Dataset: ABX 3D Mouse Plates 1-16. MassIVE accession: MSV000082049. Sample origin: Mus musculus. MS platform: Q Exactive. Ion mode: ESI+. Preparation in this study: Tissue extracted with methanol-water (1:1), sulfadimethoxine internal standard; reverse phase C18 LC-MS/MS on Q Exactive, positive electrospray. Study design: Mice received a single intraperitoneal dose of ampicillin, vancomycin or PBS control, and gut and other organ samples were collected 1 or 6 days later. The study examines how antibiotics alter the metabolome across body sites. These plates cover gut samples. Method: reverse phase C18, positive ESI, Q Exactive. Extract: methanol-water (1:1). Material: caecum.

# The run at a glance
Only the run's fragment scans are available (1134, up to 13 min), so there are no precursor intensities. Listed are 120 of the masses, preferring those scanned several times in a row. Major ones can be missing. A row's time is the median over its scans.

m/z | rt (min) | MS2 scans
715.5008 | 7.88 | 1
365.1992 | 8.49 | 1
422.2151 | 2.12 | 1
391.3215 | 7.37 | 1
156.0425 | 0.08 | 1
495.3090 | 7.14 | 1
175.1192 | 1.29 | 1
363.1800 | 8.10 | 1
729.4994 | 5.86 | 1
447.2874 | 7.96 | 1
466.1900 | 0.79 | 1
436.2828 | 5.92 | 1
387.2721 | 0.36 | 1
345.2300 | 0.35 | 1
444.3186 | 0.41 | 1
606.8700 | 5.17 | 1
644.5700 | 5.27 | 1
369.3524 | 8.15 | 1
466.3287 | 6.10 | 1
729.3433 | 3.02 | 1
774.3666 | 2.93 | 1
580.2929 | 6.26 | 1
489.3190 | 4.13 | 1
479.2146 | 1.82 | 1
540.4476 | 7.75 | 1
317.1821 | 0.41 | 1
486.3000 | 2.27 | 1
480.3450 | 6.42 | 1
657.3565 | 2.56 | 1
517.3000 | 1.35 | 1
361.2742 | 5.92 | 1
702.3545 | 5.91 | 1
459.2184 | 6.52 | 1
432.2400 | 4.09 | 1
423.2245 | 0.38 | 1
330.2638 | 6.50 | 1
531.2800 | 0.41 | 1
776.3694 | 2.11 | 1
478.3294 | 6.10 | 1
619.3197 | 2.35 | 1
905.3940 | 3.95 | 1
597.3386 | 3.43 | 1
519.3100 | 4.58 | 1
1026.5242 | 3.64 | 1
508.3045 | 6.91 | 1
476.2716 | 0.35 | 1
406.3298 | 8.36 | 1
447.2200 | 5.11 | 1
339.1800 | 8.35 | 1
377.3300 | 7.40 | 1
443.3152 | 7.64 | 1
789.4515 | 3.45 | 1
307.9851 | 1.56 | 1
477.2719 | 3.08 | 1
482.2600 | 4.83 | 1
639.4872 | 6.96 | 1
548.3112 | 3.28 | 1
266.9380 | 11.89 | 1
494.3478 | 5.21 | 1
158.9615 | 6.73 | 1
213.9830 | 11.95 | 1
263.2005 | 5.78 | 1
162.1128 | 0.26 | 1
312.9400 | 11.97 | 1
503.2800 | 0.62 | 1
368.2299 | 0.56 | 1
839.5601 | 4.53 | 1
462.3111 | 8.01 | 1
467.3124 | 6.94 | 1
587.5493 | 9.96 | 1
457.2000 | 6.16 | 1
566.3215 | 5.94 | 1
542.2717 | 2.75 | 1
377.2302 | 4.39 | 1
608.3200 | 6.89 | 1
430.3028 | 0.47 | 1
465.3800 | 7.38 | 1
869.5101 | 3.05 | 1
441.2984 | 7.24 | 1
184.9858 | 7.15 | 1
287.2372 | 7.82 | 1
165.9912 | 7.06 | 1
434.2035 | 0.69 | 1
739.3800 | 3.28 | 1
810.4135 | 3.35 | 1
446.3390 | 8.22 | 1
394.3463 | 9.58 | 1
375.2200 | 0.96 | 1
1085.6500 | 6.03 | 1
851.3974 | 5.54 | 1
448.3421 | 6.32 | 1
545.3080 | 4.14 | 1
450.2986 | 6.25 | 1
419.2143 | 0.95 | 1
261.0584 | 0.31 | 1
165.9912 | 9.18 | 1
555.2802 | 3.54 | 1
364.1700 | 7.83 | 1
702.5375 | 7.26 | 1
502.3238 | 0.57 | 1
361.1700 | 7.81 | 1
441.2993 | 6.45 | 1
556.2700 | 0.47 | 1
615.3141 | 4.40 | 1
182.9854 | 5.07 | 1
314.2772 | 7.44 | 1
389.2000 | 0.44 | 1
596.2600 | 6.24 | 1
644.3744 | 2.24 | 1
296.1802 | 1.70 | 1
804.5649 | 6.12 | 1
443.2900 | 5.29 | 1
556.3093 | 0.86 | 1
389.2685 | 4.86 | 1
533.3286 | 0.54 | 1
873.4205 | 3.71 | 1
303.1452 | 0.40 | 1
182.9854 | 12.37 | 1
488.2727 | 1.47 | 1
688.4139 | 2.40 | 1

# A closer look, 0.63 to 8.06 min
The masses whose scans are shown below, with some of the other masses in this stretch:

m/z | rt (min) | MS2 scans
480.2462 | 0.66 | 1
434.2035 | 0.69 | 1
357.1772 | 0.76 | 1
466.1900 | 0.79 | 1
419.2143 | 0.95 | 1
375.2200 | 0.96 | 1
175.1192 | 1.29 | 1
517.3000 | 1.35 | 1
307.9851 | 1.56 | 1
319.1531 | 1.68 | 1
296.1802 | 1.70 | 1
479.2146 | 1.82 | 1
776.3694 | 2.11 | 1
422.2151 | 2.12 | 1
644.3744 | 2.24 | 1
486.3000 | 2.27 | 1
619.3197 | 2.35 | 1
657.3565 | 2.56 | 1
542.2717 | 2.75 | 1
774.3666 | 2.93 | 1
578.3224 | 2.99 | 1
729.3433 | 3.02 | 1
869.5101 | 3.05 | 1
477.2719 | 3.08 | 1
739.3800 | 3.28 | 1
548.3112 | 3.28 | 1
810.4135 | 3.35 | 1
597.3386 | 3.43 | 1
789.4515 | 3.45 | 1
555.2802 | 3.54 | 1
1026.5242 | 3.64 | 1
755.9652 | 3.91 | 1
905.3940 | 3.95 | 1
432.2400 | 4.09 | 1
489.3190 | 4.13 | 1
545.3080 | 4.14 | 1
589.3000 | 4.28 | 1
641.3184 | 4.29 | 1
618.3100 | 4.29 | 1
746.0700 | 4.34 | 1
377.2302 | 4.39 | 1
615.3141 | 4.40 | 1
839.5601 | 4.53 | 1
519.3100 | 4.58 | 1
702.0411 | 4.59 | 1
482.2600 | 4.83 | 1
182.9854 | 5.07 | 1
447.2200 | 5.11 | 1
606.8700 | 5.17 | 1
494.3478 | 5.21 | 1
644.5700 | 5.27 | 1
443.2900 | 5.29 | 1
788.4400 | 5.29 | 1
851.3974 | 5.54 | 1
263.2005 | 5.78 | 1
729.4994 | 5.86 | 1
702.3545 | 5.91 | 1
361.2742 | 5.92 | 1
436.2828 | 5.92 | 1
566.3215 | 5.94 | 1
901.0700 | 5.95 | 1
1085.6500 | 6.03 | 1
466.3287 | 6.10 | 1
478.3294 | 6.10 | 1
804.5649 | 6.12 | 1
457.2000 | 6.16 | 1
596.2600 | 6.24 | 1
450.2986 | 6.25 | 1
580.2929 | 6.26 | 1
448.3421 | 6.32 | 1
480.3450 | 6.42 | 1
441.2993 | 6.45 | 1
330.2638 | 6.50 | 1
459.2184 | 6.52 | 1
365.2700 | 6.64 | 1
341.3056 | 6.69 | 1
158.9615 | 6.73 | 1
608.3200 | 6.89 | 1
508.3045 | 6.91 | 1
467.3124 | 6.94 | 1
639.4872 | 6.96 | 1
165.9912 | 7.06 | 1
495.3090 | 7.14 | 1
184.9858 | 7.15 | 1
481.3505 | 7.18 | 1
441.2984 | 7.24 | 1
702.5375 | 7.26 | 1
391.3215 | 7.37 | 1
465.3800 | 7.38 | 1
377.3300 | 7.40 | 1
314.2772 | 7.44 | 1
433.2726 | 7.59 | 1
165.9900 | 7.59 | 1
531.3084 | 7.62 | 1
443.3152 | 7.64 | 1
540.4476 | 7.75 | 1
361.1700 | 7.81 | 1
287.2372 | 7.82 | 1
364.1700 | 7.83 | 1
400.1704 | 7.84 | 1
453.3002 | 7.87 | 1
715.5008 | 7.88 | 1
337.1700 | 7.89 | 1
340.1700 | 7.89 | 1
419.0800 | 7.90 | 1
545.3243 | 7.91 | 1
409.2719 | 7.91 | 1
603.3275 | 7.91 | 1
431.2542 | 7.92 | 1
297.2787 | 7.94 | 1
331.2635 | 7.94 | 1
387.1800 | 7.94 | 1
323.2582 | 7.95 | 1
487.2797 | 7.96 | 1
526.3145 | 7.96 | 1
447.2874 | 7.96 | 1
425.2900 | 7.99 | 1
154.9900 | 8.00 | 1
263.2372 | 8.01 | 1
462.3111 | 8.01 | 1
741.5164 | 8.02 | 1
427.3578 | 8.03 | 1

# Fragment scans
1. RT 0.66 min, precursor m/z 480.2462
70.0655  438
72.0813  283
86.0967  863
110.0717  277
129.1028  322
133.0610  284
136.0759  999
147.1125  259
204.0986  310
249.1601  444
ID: Likely formula C22H33N5O7 ([M+H]+, ion C22H34N5O7+). (p = 0.98). Likely class: Polypeptides.
Assigned peaks:
- 249.1601 C14H21N2O2+
- 204.0986 C7H14N3O4+
- 147.1125 C6H15N2O2+
- 136.0759 C8H10NO+
- 133.0610 C4H9N2O3+
- 129.1028 C6H13N2O+
- 110.0717 C5H8N3+
- 86.0967 C5H12N+
- 72.0813 C4H10N+
- 70.0655 C4H8N+

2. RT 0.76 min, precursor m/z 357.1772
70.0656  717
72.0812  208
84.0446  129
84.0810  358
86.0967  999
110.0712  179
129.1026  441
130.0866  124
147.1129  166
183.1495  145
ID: Tentative composition C15H25N4O6+. (p = 0.70).
Assigned peaks:
- 183.1495 C10H19N2O+
- 147.1129 C6H15N2O2+
- 130.0866 C6H12NO2+
- 129.1026 C6H13N2O+
- 110.0712 C5H8N3+
- 86.0967 C5H12N+
- 84.0810 C5H10N+
- 84.0446 C4H6NO+
- 72.0812 C4H10N+
- 70.0656 C4H8N+

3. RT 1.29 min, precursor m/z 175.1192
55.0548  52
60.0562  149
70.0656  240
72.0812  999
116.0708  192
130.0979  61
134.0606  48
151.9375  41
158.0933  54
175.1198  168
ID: [M+H]+ of C6H14N4O2, probably Arginine, NC(N)=NCCCC(N)C(=O)O. (p = 0.80). Likely class: Carboxylic acids and derivatives.
Structure candidates for C6H14N4O2 [M+H]+, most likely first:
- Arginine, NC(N)=NCCCC(N)C(=O)O: 80%
- something else: 20%
Assigned peaks:
- 175.1198 precursor
- 158.0933 C6H12N3O2+ loss of NH3
- 130.0979 C5H12N3O+ loss of CH3NO
- 116.0708 C5H10NO2+ from *CCCC(N)C(=O)O
- 72.0812 C4H10N+
- 70.0656 C4H8N+
- 55.0548 C4H7+

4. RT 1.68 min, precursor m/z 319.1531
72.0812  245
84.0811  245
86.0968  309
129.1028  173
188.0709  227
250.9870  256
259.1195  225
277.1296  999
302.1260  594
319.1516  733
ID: Tentative composition C14H19N6O3+. A better scan would help confirm this. (p = 0.65).
Assigned peaks:
- 319.1516 precursor
- 302.1260 C14H16N5O3+ loss of NH3
- 277.1296 C13H17N4O3+ loss of CH2N2
- 259.1195 C13H15N4O2+ loss of CH4N2O
- 188.0709 C11H10NO2+
- 129.1028 C6H13N2O+
- 86.0968 C5H12N+
- 84.0811 C5H10N+
- 72.0812 C4H10N+

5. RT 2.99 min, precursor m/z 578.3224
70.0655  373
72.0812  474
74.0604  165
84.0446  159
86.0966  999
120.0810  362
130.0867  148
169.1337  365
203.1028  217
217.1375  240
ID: Composition C25H48N5O8S+; not identified further. Another ion of the same compound would help confirm this. (p = 0.92).
Assigned peaks:
- 217.1375 C10H21N2OS+
- 203.1028 C8H15N2O4+
- 169.1337 C9H17N2O+
- 130.0867 C6H12NO2+
- 120.0810 C8H10N+
- 86.0966 C5H12N+
- 84.0446 C4H6NO+
- 74.0604 C3H8NO+
- 72.0812 C4H10N+
- 70.0655 C4H8N+

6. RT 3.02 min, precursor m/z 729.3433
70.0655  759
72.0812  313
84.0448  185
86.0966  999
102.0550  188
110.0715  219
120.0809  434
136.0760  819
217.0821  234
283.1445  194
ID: Likely formula C35H48N6O11 ([M+H]+, ion C35H49N6O11+). (p = 0.91).
Assigned peaks:
- 283.1445 C17H19N2O2+
- 217.0821 C8H13N2O5+
- 136.0760 C8H10NO+
- 120.0809 C8H10N+
- 110.0715 C5H8N3+
- 102.0550 C4H8NO2+
- 86.0966 C5H12N+
- 84.0448 C4H6NO+
- 72.0812 C4H10N+
- 70.0655 C4H8N+

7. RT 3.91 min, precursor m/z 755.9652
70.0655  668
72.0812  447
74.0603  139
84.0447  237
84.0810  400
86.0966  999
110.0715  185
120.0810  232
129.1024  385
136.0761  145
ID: Fragments with one fitting formula: 136.0761 C8H10NO+, 129.1024 C6H13N2O+, 120.0810 C8H10N+, 110.0715 C5H8N3+, 86.0966 C5H12N+, 84.0810 C5H10N+, 84.0447 C4H6NO+, 74.0603 C3H8NO+, 72.0812 C4H10N+, 70.0655 C4H8N+. Formula: undetermined. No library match.

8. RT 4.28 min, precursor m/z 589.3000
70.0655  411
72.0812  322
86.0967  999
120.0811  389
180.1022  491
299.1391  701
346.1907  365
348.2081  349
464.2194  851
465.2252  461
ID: Likely formula C33H40N4O6 ([M+H]+, ion C33H41N4O6+). (p = 0.77). Likely class: Tetrapyrroles and derivatives. A better scan would help confirm this.
Assigned peaks:
- 465.2252 C26H31N3O5+•
- 464.2194 C26H30N3O5+
- 348.2081 C22H26N3O+
- 346.1907 C22H24N3O+
- 299.1391 C17H19N2O3+
- 180.1022 C10H14NO2+
- 120.0811 C8H10N+
- 86.0967 C5H12N+
- 72.0812 C4H10N+
- 70.0655 C4H8N+

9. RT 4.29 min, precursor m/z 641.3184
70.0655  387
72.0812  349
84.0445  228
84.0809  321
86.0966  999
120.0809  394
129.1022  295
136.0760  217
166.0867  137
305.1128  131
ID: Fragments with one fitting formula: 136.0760 C8H10NO+, 120.0809 C8H10N+, 86.0966 C5H12N+, 84.0809 C5H10N+, 84.0445 C4H6NO+, 72.0812 C4H10N+, 70.0655 C4H8N+. Formula: undetermined. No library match.

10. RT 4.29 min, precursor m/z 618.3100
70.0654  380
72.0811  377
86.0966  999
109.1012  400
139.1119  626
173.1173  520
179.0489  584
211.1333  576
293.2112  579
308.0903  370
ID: Tentative formulas, best first: C33H48NO8S+ 0.59. If C33H48NO8S+: peaks explained: 293.2112 C18H29O3+, 211.1333 C12H19O3+, 179.0489 C13H7O+, 173.1173 C9H17O3+, 139.1119 C9H15O+, 109.1012 C8H13+, 86.0966 C5H12N+, 72.0811 C4H10N+, 70.0654 C4H8N+. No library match.

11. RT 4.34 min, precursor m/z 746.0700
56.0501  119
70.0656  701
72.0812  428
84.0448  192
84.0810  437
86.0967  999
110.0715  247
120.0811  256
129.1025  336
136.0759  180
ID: Fragments with one fitting formula: 136.0759 C8H10NO+, 129.1025 C6H13N2O+, 120.0811 C8H10N+, 110.0715 C5H8N3+, 86.0967 C5H12N+, 84.0810 C5H10N+, 84.0448 C4H6NO+, 72.0812 C4H10N+, 70.0656 C4H8N+, 56.0501 C3H6N+. Formula: undetermined. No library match.

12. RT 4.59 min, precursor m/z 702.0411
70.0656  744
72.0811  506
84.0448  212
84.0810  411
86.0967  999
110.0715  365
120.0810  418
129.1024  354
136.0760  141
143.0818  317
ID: Fragments with one fitting formula: 143.0818 C6H11N2O2+, 136.0760 C8H10NO+, 129.1024 C6H13N2O+, 120.0810 C8H10N+, 110.0715 C5H8N3+, 86.0967 C5H12N+, 84.0810 C5H10N+, 84.0448 C4H6NO+, 72.0811 C4H10N+, 70.0656 C4H8N+. Formula: undetermined. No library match.

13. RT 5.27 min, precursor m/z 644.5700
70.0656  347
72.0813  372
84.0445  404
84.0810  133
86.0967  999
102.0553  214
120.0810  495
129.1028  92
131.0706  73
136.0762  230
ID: Fragments with one fitting formula: 136.0762 C8H10NO+, 131.0706 C6H11O3+, 129.1028 C6H13N2O+, 120.0810 C8H10N+, 102.0553 C4H8NO2+, 86.0967 C5H12N+, 84.0810 C5H10N+, 84.0445 C4H6NO+, 72.0813 C4H10N+, 70.0656 C4H8N+. Formula: undetermined. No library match.

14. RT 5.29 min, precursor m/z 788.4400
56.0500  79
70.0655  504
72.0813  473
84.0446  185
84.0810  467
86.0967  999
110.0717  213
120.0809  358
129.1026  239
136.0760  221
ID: Fragments with one fitting formula: 136.0760 C8H10NO+, 129.1026 C6H13N2O+, 120.0809 C8H10N+, 110.0717 C5H8N3+, 86.0967 C5H12N+, 84.0810 C5H10N+, 84.0446 C4H6NO+, 72.0813 C4H10N+, 70.0655 C4H8N+, 56.0500 C3H6N+. Formula: undetermined. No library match.

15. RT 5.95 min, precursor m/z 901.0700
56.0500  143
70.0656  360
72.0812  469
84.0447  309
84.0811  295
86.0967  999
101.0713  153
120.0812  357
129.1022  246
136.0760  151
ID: Fragments with one fitting formula: 136.0760 C8H10NO+, 120.0812 C8H10N+, 101.0713 C4H9N2O+, 86.0967 C5H12N+, 84.0811 C5H10N+, 84.0447 C4H6NO+, 72.0812 C4H10N+, 70.0656 C4H8N+, 56.0500 C3H6N+. Formula: undetermined. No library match.

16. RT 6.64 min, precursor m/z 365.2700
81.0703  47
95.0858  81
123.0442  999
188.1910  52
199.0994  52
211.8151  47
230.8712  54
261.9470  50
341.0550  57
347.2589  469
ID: Likely formula C22H36O4 ([M+H]+, ion C22H37O4+). (p = 0.97).
Assigned peaks:
- 347.2589 C22H35O3+ loss of H2O
- 123.0442 C7H7O2+
- 95.0858 C7H11+
- 81.0703 C6H9+

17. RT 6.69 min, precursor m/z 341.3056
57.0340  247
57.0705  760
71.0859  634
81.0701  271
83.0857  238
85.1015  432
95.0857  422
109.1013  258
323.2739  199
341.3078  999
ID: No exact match. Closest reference: MG 14:0 ([M+H-H2O]+ 285.2424), shifted by +56.0626 (+C4H8). Ion formula C21H41O3+. Likely change: C4H8 more (longer chain).
Assigned peaks:
- 341.3078 precursor
- 109.1013 C8H13+
- 95.0857 C7H11+
- 85.1015 C6H13+
- 83.0857 C6H11+
- 81.0701 C6H9+
- 71.0859 C5H11+
- 57.0705 C4H9+
- 57.0340 C3H5O+

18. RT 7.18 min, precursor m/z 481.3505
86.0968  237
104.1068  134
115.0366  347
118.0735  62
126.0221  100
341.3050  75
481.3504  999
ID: Fragments with one fitting formula: 104.1068 C5H14NO+, 86.0968 C5H12N+. Formula: undetermined. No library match.

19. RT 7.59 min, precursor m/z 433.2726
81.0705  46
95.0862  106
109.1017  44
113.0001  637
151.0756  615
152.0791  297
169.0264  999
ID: Tentative composition C22H42O6P+. (p = 0.52).
Structure candidates for C22H41O6P [M+H]+, most likely first:
- CCCCCCCCC=CCCCCCCCC(=O)OCC1COP(=O)(OC)O1: 46%
- something else: 54%
Assigned peaks:
- 169.0264 C4H10O5P+
- 151.0756 C9H11O2+
- 113.0001 CH6O4P+
- 109.1017 C8H13+
- 95.0862 C7H11+
- 81.0705 C6H9+

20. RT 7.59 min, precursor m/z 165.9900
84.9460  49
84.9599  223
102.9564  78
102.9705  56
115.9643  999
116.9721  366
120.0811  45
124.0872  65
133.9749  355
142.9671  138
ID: Likely inorganic or metal-containing ion. (p = 0.80)

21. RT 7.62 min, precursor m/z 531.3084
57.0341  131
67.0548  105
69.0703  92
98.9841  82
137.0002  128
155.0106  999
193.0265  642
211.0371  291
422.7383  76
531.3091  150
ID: Tentative formulas, best first: C27H48O8P+ 0.76; C32H44NaO5+ 0.15. Top candidate: [M+H]+ of C27H47O8P. If C27H48O8P+: fragments: 211.0371 C6H12O6P+, 193.0265 C6H10O5P+, 155.0106 C3H8O5P+, 137.0002 C3H6O4P+, 98.9841 H4O4P+, 69.0703 C5H9+, 67.0548 C5H7+, 57.0341 C3H5O+. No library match.

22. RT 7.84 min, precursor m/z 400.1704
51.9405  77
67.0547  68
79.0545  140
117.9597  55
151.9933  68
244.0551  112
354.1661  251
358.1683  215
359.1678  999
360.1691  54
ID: Losses from the precursor: CH2O2 to 354.1661. Fragments with one fitting formula: 79.0545 C6H7+, 67.0547 C5H7+. Tentative formulas, best first: C21H26N3O3S+ 0.15. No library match.

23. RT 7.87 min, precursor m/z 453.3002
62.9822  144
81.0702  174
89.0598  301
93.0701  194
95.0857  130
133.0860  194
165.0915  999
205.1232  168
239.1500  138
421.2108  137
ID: Tentative composition C29H41O4+. A better scan would help confirm this. (p = 0.85).
Assigned peaks:
- 205.1232 C13H17O2+
- 165.0915 C10H13O2+
- 95.0857 C7H11+
- 93.0701 C7H9+
- 81.0702 C6H9+

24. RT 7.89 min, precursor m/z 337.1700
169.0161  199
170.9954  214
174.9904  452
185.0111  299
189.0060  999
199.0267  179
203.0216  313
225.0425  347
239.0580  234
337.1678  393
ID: Reads as nickel adduct ion (NiC15H35O2S+). (p = 0.66)

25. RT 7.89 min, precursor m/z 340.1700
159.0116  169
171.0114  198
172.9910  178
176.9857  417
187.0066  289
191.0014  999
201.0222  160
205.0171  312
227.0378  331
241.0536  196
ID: Formula: undetermined. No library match.

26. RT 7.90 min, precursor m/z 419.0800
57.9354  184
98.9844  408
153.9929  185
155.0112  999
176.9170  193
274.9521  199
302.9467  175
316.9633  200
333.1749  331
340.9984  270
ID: Likely inorganic or metal-containing ion. A better scan would help confirm this. (p = 0.78)

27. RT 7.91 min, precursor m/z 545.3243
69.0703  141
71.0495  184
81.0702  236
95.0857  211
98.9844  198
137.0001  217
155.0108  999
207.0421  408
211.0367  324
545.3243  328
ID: Fragments with one fitting formula: 95.0857 C7H11+, 81.0702 C6H9+, 71.0495 C4H7O+, 69.0703 C5H9+. Formula: undetermined. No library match.

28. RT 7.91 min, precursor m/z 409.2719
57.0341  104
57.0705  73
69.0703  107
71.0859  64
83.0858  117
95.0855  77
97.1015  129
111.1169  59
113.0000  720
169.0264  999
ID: Likely formula C20H41O6P ([M+H]+, ion C20H42O6P+). (p = 0.90).
Structure candidates for C20H41O6P [M+H]+, most likely first:
- CCCCCCCCCCCCCCCC1OCC(COP(=O)(O)OC)O1 (in silico): 19%
- something else: 81%
Assigned peaks:
- 169.0264 C4H10O5P+
- 113.0000 CH6O4P+
- 111.1169 C8H15+
- 97.1015 C7H13+
- 95.0855 C7H11+
- 83.0858 C6H11+
- 71.0859 C5H11+
- 69.0703 C5H9+
- 57.0705 C4H9+
- 57.0341 C3H5O+

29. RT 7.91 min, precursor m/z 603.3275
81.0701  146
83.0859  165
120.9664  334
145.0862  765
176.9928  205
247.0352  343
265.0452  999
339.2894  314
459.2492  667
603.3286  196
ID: Tentative composition C28H53NaO10P+.
Assigned peaks:
- 603.3286 precursor
- 459.2492 C21H41NaO7P+
- 339.2894 C21H39O3+
- 265.0452 C7H15NaO7P+
- 247.0352 C7H13NaO6P+
- 176.9928 C3H7NaO5P+
- 145.0862 C7H13O3+
- 83.0859 C6H11+
- 81.0701 C6H9+

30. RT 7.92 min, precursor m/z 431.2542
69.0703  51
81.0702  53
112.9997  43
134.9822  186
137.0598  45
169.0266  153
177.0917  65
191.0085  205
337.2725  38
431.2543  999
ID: Comes out with scan 28, and the two masses fit one molecule, C20H41O6P, as [M+H]+ there and [M+Na]+ here. The ion is then C20H41NaO6P+.
Structure candidates for C20H41O6P [M+Na]+, most likely first:
- CCCCCCCCCCCCCCCC1OCC(COP(=O)(O)OC)O1 (in silico): 13%
- something else: 87%
Assigned peaks:
- 431.2543 precursor
- 337.2725 C19H38NaO3+ loss of CH3O3P
- 191.0085 C4H9NaO5P+
- 177.0917 C11H13O2+
- 137.0598 C8H9O2+
- 134.9822 CH5NaO4P+
- 81.0702 C6H9+
- 69.0703 C5H9+

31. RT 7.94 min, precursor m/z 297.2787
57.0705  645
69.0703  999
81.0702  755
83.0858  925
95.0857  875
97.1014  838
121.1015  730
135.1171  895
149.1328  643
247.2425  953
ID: A weak lead: FA 18:1 methyl ester, C19H36O2, [M+H]+. (p = 0.65).
Assigned peaks:
- 247.2425 C18H31+
- 149.1328 C11H17+
- 135.1171 C10H15+
- 121.1015 C9H13+
- 97.1014 C7H13+
- 95.0857 C7H11+
- 83.0858 C6H11+
- 81.0702 C6H9+
- 69.0703 C5H9+
- 57.0705 C4H9+

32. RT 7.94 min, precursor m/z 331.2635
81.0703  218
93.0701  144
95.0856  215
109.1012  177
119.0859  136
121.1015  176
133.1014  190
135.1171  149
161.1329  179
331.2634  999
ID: A weak lead: FA 22:4;O, C22H36O3, [M+H-H2O]+. (p = 0.84).
Assigned peaks:
- 331.2634 precursor
- 161.1329 C12H17+
- 135.1171 C10H15+
- 133.1014 C10H13+
- 121.1015 C9H13+
- 119.0859 C9H11+
- 109.1012 C8H13+
- 95.0856 C7H11+
- 93.0701 C7H9+
- 81.0703 C6H9+

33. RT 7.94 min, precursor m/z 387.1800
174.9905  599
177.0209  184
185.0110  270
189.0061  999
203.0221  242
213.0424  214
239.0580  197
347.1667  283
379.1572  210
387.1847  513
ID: Likely metal adduct ion. (p = 0.83)

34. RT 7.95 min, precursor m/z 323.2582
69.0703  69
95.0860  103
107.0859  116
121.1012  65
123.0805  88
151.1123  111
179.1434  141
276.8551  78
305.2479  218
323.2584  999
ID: Likely formula C20H34O3 ([M+H]+, ion C20H35O3+). (p = 0.85).
Structure candidates for C20H34O3 [M+H]+, most likely first:
- CCCc1oc(CCCCCCCCCCC(=O)O)c(C)c1C: 19%
- CCCCCc1oc(CCCCCCCCC(=O)O)c(C)c1C: 10%
- something else: 71%
Assigned peaks:
- 323.2584 precursor
- 305.2479 C20H33O2+ loss of H2O
- 179.1434 C12H19O+
- 151.1123 C10H15O+
- 123.0805 C8H11O+
- 121.1012 C9H13+
- 107.0859 C8H11+
- 95.0860 C7H11+
- 69.0703 C5H9+

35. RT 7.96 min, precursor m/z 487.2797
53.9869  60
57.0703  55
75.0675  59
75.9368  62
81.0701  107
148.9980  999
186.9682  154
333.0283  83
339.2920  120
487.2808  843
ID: Likely formula C23H45O7P ([M+Na]+, ion C23H45NaO7P+). (p = 0.86). Likely class: Glycerophospholipids. A better scan would help confirm this.
Structure candidates for C23H45O7P [M+Na]+, most likely first:
- CCCCCCCCC=CCCCCCCCC(=O)OCC(O)COP(=O)(O)OCC: 35%
- CCCCCCCCC=CCCCCCCCC(=O)OCC(O)COP(=O)(OC)OC: 10%
- CCCCCCCCC=CCCCCCCCC(=O)OC(CO)COP(=O)(O)OCC (in silico): 3%
- something else: 52%
Assigned peaks:
- 487.2808 precursor
- 148.9980 C2H7NaO4P+
- 81.0701 C6H9+
- 57.0703 C4H9+

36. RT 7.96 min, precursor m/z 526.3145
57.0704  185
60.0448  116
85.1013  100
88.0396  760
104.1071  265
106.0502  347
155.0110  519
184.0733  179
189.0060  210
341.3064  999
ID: A weak lead: LPS 18:0, C24H48NO9P, [M+H]+. (p = 0.90).
Assigned peaks:
- 341.3064 C21H41O3+
- 184.0733 C5H15NO4P+
- 155.0110 C3H8O5P+
- 106.0502 C3H8NO3+
- 104.1071 C5H14NO+
- 88.0396 C3H6NO2+
- 85.1013 C6H13+
- 60.0448 C2H6NO+
- 57.0704 C4H9+

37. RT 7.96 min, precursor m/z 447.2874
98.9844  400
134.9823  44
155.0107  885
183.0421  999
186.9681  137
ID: Tentative composition C23H44O6P+. Another ion of the same compound would help confirm this. (p = 0.57).
Assigned peaks:
- 183.0421 C5H12O5P+
- 155.0107 C3H8O5P+
- 98.9844 H4O4P+

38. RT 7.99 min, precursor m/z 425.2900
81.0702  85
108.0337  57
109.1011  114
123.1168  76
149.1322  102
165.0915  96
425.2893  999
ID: Tentative composition C24H41O6+. (p = 0.72).
Structure candidates for C24H40O6 [M+H]+, most likely first:
- Vitextrifolin b, COC1CC2(CCC3(O2)C(C)CCC2C(C)(C)C(OC(C)=O)CCC23C)C(OC)O1: 16%
- COC1CC2(CCC3(O2)C(C)CC(OC(C)=O)C2C(C)(C)CCCC23C)C(OC)O1: 9%
- something else: 75%
Assigned peaks:
- 425.2893 precursor
- 165.0915 C10H13O2+
- 149.1322 C11H17+
- 123.1168 C9H15+
- 109.1011 C8H13+
- 81.0702 C6H9+

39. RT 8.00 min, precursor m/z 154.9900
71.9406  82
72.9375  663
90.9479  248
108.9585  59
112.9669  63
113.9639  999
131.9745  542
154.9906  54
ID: Likely inorganic or metal-containing ion. (p = 0.80)

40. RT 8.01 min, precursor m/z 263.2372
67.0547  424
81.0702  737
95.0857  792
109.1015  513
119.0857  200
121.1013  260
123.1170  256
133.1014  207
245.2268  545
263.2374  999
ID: Composition C18H31O+; not identified further. (p = 1.00). Likely class: Fatty Acyls.
Assigned peaks:
- 263.2374 precursor
- 245.2268 C18H29+ loss of H2O
- 133.1014 C10H13+
- 123.1170 C9H15+
- 121.1013 C9H13+
- 119.0857 C9H11+
- 109.1015 C8H13+
- 95.0857 C7H11+
- 81.0702 C6H9+
- 67.0547 C5H7+

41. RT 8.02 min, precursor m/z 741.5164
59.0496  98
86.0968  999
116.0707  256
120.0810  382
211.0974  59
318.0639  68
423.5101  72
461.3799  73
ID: Likely formula C42H68N4O7 ([M+H]+, ion C42H69N4O7+). (p = 0.92).
Assigned peaks:
- 461.3799 C33H49O+
- 120.0810 C8H10N+
- 116.0707 C5H10NO2+
- 86.0968 C5H12N+
- 59.0496 C3H7O+

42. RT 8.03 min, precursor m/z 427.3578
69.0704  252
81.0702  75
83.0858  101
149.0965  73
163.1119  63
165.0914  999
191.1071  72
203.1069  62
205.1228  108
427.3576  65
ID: Composition C29H47O2+; not identified further. (p = 0.99).
Assigned peaks:
- 427.3576 precursor
- 205.1228 C13H17O2+
- 203.1069 C13H15O2+
- 191.1071 C12H15O2+
- 165.0914 C10H13O2+
- 163.1119 C11H15O+
- 149.0965 C10H13O+
- 83.0858 C6H11+
- 81.0702 C6H9+
- 69.0704 C5H9+

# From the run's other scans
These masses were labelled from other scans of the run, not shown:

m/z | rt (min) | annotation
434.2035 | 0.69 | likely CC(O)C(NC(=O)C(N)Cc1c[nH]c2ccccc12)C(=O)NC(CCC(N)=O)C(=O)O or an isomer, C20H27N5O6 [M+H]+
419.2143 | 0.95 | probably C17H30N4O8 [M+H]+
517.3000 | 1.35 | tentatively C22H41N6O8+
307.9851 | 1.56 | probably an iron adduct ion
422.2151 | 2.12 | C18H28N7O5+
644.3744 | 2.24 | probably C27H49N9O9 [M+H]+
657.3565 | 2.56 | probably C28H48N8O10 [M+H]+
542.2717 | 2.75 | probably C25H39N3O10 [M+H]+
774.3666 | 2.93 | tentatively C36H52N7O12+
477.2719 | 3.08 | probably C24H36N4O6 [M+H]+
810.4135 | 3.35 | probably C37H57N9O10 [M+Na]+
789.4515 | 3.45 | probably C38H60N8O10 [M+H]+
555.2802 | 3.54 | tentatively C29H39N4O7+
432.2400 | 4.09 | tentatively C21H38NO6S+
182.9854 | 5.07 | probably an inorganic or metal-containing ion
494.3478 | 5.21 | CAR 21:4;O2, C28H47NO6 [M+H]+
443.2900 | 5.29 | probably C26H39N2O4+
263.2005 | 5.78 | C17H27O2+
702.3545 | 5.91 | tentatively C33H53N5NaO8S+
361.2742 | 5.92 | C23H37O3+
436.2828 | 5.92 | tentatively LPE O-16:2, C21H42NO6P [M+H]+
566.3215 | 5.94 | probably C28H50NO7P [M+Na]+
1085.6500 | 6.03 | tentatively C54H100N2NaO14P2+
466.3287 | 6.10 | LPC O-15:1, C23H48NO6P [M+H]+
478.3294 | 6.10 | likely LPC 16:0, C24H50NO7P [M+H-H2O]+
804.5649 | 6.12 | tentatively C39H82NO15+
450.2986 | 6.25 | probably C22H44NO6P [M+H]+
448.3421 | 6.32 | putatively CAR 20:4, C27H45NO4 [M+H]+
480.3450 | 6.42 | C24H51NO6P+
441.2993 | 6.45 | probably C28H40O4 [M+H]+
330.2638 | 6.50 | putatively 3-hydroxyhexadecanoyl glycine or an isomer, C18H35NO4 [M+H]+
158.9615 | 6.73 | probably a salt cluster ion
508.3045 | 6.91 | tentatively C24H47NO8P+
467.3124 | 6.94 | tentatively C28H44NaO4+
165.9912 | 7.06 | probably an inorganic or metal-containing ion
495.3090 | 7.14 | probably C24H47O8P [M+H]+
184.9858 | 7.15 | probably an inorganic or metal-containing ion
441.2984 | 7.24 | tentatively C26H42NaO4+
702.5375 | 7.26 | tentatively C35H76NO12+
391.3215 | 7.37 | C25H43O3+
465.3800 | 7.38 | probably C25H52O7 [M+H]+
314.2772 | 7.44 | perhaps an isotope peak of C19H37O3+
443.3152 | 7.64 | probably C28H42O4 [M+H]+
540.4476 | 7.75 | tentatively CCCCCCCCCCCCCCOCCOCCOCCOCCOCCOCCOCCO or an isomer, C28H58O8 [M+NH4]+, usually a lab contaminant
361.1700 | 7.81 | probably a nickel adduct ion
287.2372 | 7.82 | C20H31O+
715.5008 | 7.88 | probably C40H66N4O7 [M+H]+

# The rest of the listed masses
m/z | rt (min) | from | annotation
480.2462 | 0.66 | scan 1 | probably C22H33N5O7 [M+H]+
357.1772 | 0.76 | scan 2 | tentatively C15H25N4O6+
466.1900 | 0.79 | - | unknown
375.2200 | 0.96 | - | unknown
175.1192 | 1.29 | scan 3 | likely Arginine, C6H14N4O2 [M+H]+
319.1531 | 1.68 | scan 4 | tentatively C14H19N6O3+
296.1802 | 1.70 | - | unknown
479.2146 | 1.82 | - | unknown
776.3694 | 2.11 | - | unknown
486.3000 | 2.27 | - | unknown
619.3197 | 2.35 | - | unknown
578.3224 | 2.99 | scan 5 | probably C25H48N5O8S+
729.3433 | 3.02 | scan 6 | probably C35H48N6O11 [M+H]+
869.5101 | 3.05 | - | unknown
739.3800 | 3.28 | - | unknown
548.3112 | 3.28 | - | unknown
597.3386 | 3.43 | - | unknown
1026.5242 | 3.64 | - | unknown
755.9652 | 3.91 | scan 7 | unknown
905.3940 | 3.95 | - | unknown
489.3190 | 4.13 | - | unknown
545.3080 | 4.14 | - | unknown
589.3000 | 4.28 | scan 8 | probably C33H40N4O6 [M+H]+
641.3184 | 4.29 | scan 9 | unknown
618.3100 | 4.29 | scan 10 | unknown
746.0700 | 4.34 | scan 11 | unknown
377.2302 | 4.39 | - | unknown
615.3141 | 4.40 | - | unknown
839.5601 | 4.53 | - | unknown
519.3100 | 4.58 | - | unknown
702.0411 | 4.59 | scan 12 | unknown
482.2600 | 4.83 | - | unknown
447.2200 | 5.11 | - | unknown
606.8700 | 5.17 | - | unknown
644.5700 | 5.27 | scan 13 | unknown
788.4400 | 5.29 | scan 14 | unknown
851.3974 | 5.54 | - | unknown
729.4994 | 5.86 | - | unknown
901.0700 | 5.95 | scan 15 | unknown
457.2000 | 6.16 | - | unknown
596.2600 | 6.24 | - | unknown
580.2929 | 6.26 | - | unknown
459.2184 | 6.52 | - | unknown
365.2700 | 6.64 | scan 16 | probably C22H36O4 [M+H]+
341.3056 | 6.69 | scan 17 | C21H41O3+
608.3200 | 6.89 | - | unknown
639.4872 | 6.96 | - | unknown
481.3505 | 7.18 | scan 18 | unknown
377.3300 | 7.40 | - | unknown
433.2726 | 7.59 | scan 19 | tentatively C22H42O6P+
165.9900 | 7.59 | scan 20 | probably an inorganic or metal-containing ion
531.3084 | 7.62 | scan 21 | unknown
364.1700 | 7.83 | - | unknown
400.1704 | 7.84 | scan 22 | unknown
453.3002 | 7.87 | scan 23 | tentatively C29H41O4+
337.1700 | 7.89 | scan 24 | probably a nickel adduct ion
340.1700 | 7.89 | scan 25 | unknown
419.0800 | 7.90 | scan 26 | probably an inorganic or metal-containing ion
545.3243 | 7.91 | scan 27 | unknown
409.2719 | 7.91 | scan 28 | probably C20H41O6P [M+H]+
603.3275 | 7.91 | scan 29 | tentatively C28H53NaO10P+
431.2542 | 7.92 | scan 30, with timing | probably [M+Na]+ of the molecule that gives 409.2719 (C20H41O6P)
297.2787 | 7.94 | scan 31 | tentatively FA 18:1 methyl ester, C19H36O2 [M+H]+
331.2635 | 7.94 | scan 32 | tentatively FA 22:4;O, C22H36O3 [M+H-H2O]+
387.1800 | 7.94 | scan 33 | probably a metal adduct ion
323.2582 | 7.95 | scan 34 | probably C20H34O3 [M+H]+
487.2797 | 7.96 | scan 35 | probably C23H45O7P [M+Na]+
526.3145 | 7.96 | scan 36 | tentatively LPS 18:0, C24H48NO9P [M+H]+
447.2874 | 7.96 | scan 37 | tentatively C23H44O6P+
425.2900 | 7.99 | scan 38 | tentatively C24H41O6+
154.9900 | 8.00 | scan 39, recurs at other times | probably an inorganic or metal-containing ion (perhaps background, or a peak's tail)
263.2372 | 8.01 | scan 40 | C18H31O+
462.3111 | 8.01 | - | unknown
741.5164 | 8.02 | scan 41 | probably C42H68N4O7 [M+H]+
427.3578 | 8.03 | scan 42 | C29H47O2+

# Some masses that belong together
- At 7.91 min, 2 masses probably come from one molecule, C20H41O6P: 409.2719 [M+H]+ and 431.2542 [M+Na]+.